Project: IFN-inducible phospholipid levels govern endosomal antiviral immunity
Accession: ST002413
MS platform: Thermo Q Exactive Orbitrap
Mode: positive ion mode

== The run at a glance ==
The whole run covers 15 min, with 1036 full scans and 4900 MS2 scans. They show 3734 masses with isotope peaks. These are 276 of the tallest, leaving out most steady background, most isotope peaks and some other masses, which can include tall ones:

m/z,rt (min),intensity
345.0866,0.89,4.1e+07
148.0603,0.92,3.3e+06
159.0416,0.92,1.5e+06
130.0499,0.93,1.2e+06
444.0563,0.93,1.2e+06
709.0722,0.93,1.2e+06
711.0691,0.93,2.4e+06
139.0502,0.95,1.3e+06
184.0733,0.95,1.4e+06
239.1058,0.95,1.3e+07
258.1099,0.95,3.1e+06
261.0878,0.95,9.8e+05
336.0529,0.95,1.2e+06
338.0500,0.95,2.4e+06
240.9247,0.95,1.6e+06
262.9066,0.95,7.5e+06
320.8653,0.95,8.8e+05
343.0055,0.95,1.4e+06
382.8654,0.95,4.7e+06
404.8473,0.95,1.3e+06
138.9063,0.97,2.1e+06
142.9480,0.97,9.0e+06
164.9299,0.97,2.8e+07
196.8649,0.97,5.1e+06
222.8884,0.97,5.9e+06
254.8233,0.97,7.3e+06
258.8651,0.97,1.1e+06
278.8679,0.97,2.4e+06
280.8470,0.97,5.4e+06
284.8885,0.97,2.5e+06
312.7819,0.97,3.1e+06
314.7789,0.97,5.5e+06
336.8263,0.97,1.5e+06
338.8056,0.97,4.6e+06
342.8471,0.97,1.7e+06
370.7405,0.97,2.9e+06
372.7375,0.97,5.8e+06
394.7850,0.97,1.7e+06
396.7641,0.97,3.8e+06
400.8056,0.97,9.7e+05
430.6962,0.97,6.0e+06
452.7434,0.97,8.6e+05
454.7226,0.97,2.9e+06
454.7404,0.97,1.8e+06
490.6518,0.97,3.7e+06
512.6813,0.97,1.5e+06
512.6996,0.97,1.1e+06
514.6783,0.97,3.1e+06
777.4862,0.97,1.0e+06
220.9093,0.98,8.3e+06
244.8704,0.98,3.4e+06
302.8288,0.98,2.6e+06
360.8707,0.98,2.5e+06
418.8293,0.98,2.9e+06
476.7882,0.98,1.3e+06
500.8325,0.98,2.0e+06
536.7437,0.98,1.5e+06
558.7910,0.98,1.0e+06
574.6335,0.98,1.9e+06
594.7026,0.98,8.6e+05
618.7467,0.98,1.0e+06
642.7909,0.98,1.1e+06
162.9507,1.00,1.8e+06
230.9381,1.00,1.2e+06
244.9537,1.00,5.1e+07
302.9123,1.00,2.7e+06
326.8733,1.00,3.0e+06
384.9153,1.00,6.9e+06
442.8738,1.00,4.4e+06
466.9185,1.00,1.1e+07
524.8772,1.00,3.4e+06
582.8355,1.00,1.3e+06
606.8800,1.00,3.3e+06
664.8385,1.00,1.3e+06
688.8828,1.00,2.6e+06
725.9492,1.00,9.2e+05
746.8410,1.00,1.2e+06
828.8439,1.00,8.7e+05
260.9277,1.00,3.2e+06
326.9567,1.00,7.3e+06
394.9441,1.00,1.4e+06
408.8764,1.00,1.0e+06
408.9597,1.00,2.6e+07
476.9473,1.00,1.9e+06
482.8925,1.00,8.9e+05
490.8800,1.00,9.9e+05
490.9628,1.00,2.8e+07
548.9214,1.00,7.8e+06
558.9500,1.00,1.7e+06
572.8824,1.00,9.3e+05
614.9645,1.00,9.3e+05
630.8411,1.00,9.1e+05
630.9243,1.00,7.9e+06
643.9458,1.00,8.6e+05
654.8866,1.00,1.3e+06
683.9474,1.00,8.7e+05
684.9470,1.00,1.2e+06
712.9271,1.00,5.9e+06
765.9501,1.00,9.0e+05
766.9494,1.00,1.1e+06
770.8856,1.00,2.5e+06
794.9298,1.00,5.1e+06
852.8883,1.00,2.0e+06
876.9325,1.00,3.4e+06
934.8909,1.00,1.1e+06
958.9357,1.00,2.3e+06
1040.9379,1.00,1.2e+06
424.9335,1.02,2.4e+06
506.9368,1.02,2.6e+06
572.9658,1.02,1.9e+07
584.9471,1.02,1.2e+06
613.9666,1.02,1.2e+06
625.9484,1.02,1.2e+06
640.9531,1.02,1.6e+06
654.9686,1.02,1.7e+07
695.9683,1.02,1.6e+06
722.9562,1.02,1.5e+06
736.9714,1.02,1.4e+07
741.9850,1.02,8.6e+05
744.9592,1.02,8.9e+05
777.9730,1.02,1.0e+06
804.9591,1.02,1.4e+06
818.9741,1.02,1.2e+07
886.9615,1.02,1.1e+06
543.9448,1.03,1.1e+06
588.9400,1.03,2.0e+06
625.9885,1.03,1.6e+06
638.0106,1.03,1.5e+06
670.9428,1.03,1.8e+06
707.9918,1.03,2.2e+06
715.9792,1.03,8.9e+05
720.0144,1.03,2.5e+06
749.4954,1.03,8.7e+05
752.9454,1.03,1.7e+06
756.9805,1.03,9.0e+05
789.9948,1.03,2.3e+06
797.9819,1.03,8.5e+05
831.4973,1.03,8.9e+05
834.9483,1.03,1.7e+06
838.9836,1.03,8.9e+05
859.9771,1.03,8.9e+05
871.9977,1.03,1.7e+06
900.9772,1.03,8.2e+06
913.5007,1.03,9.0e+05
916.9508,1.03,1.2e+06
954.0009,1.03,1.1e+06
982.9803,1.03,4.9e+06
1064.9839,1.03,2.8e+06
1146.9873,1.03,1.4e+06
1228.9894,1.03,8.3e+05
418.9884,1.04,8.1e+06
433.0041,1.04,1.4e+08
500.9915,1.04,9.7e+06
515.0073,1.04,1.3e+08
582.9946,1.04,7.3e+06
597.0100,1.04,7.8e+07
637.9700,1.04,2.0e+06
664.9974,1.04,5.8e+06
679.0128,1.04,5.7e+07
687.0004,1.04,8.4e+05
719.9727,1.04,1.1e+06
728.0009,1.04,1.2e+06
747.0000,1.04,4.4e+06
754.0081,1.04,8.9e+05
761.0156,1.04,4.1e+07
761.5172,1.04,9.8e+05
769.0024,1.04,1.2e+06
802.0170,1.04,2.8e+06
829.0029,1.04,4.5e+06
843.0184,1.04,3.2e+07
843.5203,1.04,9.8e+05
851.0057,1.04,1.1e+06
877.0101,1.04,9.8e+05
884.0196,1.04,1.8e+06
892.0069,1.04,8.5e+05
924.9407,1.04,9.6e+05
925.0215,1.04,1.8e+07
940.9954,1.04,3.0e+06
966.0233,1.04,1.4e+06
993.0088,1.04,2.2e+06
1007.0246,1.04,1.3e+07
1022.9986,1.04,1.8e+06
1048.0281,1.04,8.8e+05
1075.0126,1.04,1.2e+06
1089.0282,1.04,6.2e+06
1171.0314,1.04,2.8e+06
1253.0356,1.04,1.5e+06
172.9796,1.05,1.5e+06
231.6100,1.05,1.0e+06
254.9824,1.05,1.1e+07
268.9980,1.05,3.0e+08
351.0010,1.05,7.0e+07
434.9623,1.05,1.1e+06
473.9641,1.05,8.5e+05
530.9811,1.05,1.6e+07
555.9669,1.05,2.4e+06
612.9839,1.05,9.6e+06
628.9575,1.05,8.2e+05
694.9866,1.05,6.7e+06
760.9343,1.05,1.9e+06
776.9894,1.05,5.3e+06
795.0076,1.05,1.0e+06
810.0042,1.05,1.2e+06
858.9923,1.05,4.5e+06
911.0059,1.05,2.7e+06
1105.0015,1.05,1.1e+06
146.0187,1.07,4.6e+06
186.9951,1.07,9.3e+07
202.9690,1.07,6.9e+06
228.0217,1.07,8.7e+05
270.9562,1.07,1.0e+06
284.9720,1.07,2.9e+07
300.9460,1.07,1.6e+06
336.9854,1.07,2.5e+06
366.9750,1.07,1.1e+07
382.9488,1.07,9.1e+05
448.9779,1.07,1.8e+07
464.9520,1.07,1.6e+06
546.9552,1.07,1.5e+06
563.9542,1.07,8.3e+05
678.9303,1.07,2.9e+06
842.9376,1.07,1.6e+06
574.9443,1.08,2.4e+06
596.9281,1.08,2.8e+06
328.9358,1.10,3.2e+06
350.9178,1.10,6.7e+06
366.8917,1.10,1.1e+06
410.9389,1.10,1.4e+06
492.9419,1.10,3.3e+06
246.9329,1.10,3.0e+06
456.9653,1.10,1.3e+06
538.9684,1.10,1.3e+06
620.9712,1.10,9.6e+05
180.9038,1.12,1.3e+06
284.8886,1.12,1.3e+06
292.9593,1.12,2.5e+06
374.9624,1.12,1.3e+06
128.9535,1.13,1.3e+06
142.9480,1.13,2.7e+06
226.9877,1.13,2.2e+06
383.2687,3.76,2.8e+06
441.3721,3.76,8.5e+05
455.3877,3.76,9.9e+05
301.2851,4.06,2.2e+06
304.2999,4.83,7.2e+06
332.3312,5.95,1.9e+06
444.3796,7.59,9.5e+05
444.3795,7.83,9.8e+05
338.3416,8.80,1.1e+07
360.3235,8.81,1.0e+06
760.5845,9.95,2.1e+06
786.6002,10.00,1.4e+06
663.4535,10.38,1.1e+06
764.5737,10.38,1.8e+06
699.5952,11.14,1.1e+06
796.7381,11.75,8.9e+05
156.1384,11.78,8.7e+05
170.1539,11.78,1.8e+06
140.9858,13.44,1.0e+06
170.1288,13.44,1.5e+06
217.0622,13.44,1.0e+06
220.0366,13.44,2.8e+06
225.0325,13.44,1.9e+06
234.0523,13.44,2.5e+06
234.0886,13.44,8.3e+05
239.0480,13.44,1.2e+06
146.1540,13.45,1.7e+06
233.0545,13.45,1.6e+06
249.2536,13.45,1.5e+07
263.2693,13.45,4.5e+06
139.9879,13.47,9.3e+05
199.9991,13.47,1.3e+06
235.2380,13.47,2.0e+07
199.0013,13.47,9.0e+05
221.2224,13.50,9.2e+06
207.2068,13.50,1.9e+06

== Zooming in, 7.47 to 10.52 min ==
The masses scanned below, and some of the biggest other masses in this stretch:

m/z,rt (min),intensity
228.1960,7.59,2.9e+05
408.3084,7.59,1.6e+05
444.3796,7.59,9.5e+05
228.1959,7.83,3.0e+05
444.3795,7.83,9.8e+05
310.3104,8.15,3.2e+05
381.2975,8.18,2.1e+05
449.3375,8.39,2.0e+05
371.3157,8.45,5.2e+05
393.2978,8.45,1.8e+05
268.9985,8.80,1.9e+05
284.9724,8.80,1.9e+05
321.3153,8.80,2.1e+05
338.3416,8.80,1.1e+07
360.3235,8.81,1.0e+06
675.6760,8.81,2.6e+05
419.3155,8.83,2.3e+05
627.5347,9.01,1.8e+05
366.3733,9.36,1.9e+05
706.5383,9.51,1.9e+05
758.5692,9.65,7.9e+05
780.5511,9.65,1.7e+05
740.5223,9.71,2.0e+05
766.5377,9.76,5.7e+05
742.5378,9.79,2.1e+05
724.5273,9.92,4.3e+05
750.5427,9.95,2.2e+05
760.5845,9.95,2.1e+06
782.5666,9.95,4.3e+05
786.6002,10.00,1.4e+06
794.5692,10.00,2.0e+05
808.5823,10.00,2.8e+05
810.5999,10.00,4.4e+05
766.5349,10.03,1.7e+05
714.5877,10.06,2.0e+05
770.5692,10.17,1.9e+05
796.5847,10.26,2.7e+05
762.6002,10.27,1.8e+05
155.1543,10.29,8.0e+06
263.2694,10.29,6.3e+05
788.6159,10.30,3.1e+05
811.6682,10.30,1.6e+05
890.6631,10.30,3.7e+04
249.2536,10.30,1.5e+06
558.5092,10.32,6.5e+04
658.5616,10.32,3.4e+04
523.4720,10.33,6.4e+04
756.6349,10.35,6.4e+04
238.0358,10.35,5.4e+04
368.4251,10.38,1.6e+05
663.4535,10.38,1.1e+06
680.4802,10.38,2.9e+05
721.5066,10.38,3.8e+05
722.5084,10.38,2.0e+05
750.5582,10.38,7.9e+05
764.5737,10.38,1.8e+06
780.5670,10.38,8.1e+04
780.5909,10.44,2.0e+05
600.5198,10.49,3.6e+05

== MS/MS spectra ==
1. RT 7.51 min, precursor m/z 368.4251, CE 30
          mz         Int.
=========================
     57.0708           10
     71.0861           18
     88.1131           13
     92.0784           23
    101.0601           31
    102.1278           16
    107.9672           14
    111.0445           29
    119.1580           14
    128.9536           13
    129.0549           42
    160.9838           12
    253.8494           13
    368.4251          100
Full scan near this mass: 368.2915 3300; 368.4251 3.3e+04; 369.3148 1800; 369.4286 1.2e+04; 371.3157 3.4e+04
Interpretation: Small ions: 129.0549 C6H9O3+, 111.0445 C6H7O2+, 102.1278 C6H16N+, 101.0601 C5H9O2+, 71.0861 C5H11+.

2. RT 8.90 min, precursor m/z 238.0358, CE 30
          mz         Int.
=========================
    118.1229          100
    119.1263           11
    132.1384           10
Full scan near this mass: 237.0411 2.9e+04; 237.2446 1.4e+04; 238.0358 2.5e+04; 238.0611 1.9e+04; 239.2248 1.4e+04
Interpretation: Not annotated. The spectrum may be mixed.

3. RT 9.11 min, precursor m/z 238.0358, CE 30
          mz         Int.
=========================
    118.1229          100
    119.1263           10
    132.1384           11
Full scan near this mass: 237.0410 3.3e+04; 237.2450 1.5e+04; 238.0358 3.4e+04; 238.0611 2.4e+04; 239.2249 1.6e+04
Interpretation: No confident match or formula. The spectrum may be mixed.

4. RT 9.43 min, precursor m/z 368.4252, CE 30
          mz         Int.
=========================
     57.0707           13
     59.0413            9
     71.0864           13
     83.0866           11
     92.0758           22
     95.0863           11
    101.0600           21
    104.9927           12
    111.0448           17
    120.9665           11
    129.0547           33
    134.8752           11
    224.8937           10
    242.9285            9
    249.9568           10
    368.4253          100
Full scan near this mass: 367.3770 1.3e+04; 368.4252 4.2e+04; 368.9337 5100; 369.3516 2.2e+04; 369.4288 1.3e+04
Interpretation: Best ion formula, uncertain: C25H54N+. This scan alone may not settle the call.

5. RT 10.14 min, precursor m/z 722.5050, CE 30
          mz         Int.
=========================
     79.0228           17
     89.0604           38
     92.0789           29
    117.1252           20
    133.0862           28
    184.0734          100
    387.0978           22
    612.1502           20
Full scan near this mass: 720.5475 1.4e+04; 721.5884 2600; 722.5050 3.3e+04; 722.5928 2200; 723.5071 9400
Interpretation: Small ions: 133.0862 C6H13O3+, 89.0604 C4H9O2+.

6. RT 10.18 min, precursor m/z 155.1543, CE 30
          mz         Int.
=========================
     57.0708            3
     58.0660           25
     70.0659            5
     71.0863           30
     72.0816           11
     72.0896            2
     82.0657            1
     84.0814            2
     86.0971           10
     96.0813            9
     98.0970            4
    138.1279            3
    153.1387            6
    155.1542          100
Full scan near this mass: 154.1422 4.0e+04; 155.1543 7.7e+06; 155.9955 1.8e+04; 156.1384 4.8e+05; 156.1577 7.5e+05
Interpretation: Composition C9H19N2+; not identified further.
Peak formulas, by exact mass:
  155.1542 = C9H19N2+ precursor
  138.1279 = C9H16N+
  98.0970 = C6H12N+
  96.0813 = C6H10N+
  86.0971 = C5H12N+
  84.0814 = C5H10N+
  82.0657 = C5H8N+
  72.0816 = C4H10N+
  71.0863 = C5H11+
  70.0659 = C4H8N+
  58.0660 = C3H8N+
  57.0708 = C4H9+

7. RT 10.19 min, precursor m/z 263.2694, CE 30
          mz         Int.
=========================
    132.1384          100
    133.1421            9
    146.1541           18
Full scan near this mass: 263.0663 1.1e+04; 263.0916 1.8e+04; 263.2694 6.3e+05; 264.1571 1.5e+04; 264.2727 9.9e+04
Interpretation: C14H35N2O2+; most likely C7H17NO as [2M+H]+. No structure assigned. Class: Organonitrogen compounds. This ion alone may not settle the call.
Peak formulas, by exact mass:
  146.1541 = C8H20NO+
  132.1384 = C7H18NO+

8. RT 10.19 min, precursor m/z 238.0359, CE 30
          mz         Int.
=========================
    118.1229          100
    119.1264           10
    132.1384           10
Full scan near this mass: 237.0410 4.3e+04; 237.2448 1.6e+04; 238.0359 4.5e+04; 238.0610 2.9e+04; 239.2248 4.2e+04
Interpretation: No confident match or formula. The spectrum may be mixed.

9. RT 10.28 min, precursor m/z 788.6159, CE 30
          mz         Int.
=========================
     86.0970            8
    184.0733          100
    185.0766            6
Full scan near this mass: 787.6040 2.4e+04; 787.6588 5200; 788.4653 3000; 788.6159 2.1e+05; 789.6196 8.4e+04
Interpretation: Fragments are those of a phosphatidylcholine. Mass fits PC 36:1, C44H86NO8P, as [M+H]+.
Peak formulas, by exact mass:
  184.0733 = C5H15NO4P+
  86.0970 = C5H12N+

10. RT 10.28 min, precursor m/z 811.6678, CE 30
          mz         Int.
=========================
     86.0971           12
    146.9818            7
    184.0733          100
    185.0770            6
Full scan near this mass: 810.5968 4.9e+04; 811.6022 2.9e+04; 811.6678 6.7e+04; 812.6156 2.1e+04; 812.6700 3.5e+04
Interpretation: Likely the lipid SM 42:3;O2 (C47H91N2O6P, [M+H]+).
Peak formulas, by exact mass:
  184.0733 = C5H15NO4P+
  86.0971 = C5H12N+

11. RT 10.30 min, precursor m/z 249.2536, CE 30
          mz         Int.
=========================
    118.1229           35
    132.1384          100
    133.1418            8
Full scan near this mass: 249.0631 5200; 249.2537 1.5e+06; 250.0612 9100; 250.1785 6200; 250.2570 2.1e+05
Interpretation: Small ions: 132.1384 C7H18NO+, 118.1229 C6H16NO+.

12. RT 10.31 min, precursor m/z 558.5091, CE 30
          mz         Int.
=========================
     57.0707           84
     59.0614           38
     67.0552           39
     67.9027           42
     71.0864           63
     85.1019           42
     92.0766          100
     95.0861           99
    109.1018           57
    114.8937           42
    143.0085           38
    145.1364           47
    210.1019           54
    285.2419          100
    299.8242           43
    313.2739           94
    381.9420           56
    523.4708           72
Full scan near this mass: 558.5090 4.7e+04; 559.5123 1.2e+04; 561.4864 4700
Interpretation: Composition C33H68NO5+; not identified further.

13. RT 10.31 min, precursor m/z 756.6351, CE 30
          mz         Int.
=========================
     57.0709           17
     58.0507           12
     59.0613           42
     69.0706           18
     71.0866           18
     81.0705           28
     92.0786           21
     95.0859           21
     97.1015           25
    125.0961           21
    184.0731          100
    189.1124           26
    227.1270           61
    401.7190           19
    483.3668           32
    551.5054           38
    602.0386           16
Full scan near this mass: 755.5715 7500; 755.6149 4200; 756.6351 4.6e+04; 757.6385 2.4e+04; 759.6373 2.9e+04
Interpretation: Small ions: 97.1015 C7H13+, 95.0859 C7H11+, 81.0705 C6H9+, 69.0706 C5H9+.

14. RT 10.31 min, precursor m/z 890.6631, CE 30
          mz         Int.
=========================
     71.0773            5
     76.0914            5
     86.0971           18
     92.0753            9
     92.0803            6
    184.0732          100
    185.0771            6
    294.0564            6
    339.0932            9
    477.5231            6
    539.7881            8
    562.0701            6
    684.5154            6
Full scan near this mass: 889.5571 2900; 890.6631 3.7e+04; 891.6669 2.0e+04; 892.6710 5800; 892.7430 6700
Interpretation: [M+H]+ of PC 44:6, C52H92NO8P (rule-based lipid annotation).
Peak formulas, by exact mass:
  684.5154 = C42H71NO4P+
  184.0732 = C5H15NO4P+
  86.0971 = C5H12N+

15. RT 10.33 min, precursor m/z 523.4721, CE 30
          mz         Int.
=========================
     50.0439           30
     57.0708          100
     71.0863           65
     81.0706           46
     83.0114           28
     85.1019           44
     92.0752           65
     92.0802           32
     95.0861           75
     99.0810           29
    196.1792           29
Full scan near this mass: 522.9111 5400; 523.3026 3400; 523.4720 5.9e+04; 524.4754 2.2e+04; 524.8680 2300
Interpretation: Best ion formula, uncertain: C33H63O4+.
Peak formulas, by exact mass:
  99.0810 = C6H11O+
  95.0861 = C7H11+
  85.1019 = C6H13+
  81.0706 = C6H9+
  71.0863 = C5H11+
  57.0708 = C4H9+

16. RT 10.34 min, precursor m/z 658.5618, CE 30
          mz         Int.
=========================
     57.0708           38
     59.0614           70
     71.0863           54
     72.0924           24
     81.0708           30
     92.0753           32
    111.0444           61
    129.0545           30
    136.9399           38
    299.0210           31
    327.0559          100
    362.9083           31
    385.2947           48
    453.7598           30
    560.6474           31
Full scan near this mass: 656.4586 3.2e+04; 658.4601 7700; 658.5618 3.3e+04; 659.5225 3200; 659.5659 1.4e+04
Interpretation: Best ion formula, uncertain: C38H76NO7+. Some main peaks are unassigned, so the spectrum may be mixed.

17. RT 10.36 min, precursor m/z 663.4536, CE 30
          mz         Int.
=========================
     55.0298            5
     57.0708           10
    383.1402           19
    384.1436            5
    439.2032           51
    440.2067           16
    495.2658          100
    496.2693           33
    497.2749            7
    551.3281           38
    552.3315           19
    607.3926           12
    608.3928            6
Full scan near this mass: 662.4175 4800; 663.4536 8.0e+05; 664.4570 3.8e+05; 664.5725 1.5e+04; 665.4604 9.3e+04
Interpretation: [M+H]+ of C42H63O4P, probably Tris(2,4-di-tert-butylphenyl)phosphate, CC(C)(C)c1ccc(OP(=O)(Oc2ccc(C(C)(C)C)cc2C(C)(C)C)Oc2ccc(C(C)(C)C)cc2C(C)(C)C)c(C(C)(C)C)c1.

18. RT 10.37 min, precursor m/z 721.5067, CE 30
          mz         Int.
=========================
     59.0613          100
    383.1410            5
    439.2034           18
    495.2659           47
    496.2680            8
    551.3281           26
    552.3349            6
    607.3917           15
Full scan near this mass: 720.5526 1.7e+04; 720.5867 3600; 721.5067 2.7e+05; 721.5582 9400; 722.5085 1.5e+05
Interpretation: Best ion formula, uncertain: C44H70N2O4P+. This ion alone may not settle the call.

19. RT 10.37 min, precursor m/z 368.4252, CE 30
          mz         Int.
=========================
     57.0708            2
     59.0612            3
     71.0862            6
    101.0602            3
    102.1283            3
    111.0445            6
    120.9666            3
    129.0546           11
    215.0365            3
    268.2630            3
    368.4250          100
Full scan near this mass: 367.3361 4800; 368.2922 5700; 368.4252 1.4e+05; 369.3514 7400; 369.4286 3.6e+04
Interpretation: Small ions: 111.0445 C6H7O2+, 102.1283 C6H16N+, 101.0602 C5H9O2+, 71.0862 C5H11+.

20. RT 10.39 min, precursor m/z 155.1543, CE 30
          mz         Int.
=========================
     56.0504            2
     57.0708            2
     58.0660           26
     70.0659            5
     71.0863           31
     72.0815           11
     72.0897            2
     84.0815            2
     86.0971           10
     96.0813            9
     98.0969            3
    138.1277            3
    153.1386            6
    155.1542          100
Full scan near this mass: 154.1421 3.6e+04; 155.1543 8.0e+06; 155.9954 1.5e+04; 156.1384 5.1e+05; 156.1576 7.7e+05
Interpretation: Composition C9H19N2+; not identified further.
Peak formulas, by exact mass:
  155.1542 = C9H19N2+ precursor
  138.1277 = C9H16N+
  98.0969 = C6H12N+
  96.0813 = C6H10N+
  86.0971 = C5H12N+
  84.0815 = C5H10N+
  72.0815 = C4H10N+
  71.0863 = C5H11+
  70.0659 = C4H8N+
  58.0660 = C3H8N+
  57.0708 = C4H9+
  56.0504 = C3H6N+

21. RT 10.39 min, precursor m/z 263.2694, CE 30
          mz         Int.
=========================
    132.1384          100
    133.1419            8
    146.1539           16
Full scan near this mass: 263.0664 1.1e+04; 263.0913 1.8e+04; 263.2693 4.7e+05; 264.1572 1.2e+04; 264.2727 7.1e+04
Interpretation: C14H35N2O2+; most likely C7H17NO as [2M+H]+. No structure assigned. Class: Organonitrogen compounds. This ion alone may not settle the call.
Peak formulas, by exact mass:
  146.1539 = C8H20NO+
  132.1384 = C7H18NO+

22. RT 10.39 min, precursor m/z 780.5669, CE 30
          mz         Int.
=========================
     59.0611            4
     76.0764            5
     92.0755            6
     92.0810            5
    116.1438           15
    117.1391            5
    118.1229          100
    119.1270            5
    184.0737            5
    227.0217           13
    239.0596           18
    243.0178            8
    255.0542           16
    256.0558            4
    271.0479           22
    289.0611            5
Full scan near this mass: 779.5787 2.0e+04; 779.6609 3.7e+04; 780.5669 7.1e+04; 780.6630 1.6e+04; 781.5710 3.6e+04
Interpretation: Small ions: 118.1229 C6H16NO+, 116.1438 C7H18N+.

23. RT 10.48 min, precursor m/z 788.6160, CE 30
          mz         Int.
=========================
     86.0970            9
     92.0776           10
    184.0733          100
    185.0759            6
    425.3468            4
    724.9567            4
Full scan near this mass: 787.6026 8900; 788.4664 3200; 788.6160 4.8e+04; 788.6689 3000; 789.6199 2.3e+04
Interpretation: phosphatidylcholine; PC 36:1; C44H86NO8P; [M+H]+. Only the total of carbons and double bonds is known.
Peak formulas, by exact mass:
  184.0733 = C5H15NO4P+
  86.0970 = C5H12N+

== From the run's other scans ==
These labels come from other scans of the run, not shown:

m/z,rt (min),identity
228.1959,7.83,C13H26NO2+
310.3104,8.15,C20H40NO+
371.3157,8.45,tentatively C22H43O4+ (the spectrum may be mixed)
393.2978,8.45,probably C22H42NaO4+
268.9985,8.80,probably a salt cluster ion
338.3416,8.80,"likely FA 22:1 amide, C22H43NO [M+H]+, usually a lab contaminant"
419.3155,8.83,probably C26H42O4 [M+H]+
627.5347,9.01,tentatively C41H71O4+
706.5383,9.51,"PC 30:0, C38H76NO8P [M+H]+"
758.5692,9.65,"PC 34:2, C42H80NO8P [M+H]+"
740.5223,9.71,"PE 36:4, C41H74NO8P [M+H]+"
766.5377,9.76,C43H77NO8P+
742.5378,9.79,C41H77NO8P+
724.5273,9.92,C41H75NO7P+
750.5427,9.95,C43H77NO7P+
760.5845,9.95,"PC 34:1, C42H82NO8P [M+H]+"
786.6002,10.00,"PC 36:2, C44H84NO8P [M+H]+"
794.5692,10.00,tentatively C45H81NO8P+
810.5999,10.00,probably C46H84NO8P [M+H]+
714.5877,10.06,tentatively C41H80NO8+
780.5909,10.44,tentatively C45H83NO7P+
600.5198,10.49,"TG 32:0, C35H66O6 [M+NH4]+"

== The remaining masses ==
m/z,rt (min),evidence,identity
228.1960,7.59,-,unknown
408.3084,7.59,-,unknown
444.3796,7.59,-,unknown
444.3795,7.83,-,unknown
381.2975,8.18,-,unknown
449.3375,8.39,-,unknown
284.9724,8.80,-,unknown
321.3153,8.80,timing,"probably [M+H-NH3]+ of the molecule that gives 338.3416 (likely FA 22:1 amide), usually a lab contaminant"
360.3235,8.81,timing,"probably [M+Na]+ of the molecule that gives 338.3416 (likely FA 22:1 amide), usually a lab contaminant"
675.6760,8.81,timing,"probably [2M+H]+ of the molecule that gives 338.3416 (likely FA 22:1 amide), usually a lab contaminant"
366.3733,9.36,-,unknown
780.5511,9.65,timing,probably [M+Na]+ of the molecule that gives 758.5692 (PC 34:2)
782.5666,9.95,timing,probably [M+Na]+ of the molecule that gives 760.5845 (PC 34:1)
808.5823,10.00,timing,probably [M+Na]+ of the molecule that gives 786.6002 (PC 36:2)
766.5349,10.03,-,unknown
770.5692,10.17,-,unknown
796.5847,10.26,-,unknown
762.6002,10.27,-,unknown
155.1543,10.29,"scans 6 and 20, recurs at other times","C9H19N2+ (perhaps background, or a peak's tail)"
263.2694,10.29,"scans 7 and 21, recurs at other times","probably C7H17NO [2M+H]+ (perhaps background, or a peak's tail)"
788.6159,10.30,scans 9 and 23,"PC 36:1, C44H86NO8P [M+H]+"
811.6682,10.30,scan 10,"likely SM 42:3;O2, C47H91N2O6P [M+H]+"
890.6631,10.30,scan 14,"PC 44:6, C52H92NO8P [M+H]+"
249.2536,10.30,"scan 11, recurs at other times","unknown (perhaps background, or a peak's tail)"
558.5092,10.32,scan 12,probably C33H68NO5+
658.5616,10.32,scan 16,tentatively C38H76NO7+ (the spectrum may be mixed)
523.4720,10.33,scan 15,tentatively C33H63O4+
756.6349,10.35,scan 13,unknown
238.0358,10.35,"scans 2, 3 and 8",unknown
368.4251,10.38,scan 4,tentatively C25H54N+
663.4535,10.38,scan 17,"likely Tris(2,4-di-tert-butylphenyl)phosphate, C42H63O4P [M+H]+, usually a lab contaminant"
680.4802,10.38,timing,"probably [M+NH4]+ of the molecule that gives 663.4535 (likely Tris(2,4-di-tert-butylphenyl)phosphate), usually a lab contaminant"
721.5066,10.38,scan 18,tentatively C44H70N2O4P+
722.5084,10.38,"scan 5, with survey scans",probably an isotope peak of 721.5066
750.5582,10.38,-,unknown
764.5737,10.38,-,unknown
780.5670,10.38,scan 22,unknown

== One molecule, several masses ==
- At 8.80 min, 4 masses probably come from one molecule, likely FA 22:1 amide (C22H43NO), usually a lab contaminant: 338.3416 [M+H]+, 360.3235 [M+Na]+, 675.6760 [2M+H]+ and 321.3153 [M+H-NH3]+.
- At 9.65 min, 2 masses probably come from one molecule, PC 34:2 (C42H80NO8P): 758.5692 [M+H]+ and 780.5511 [M+Na]+.
- At 9.95 min, 2 masses probably come from one molecule, PC 34:1 (C42H82NO8P): 760.5845 [M+H]+ and 782.5666 [M+Na]+.
- At 10.00 min, 2 masses probably come from one molecule, PC 36:2 (C44H84NO8P): 786.6002 [M+H]+ and 808.5823 [M+Na]+.
- At 10.38 min, 2 masses probably come from one molecule, likely Tris(2,4-di-tert-butylphenyl)phosphate (C42H63O4P), usually a lab contaminant: 663.4535 [M+H]+ and 680.4802 [M+NH4]+.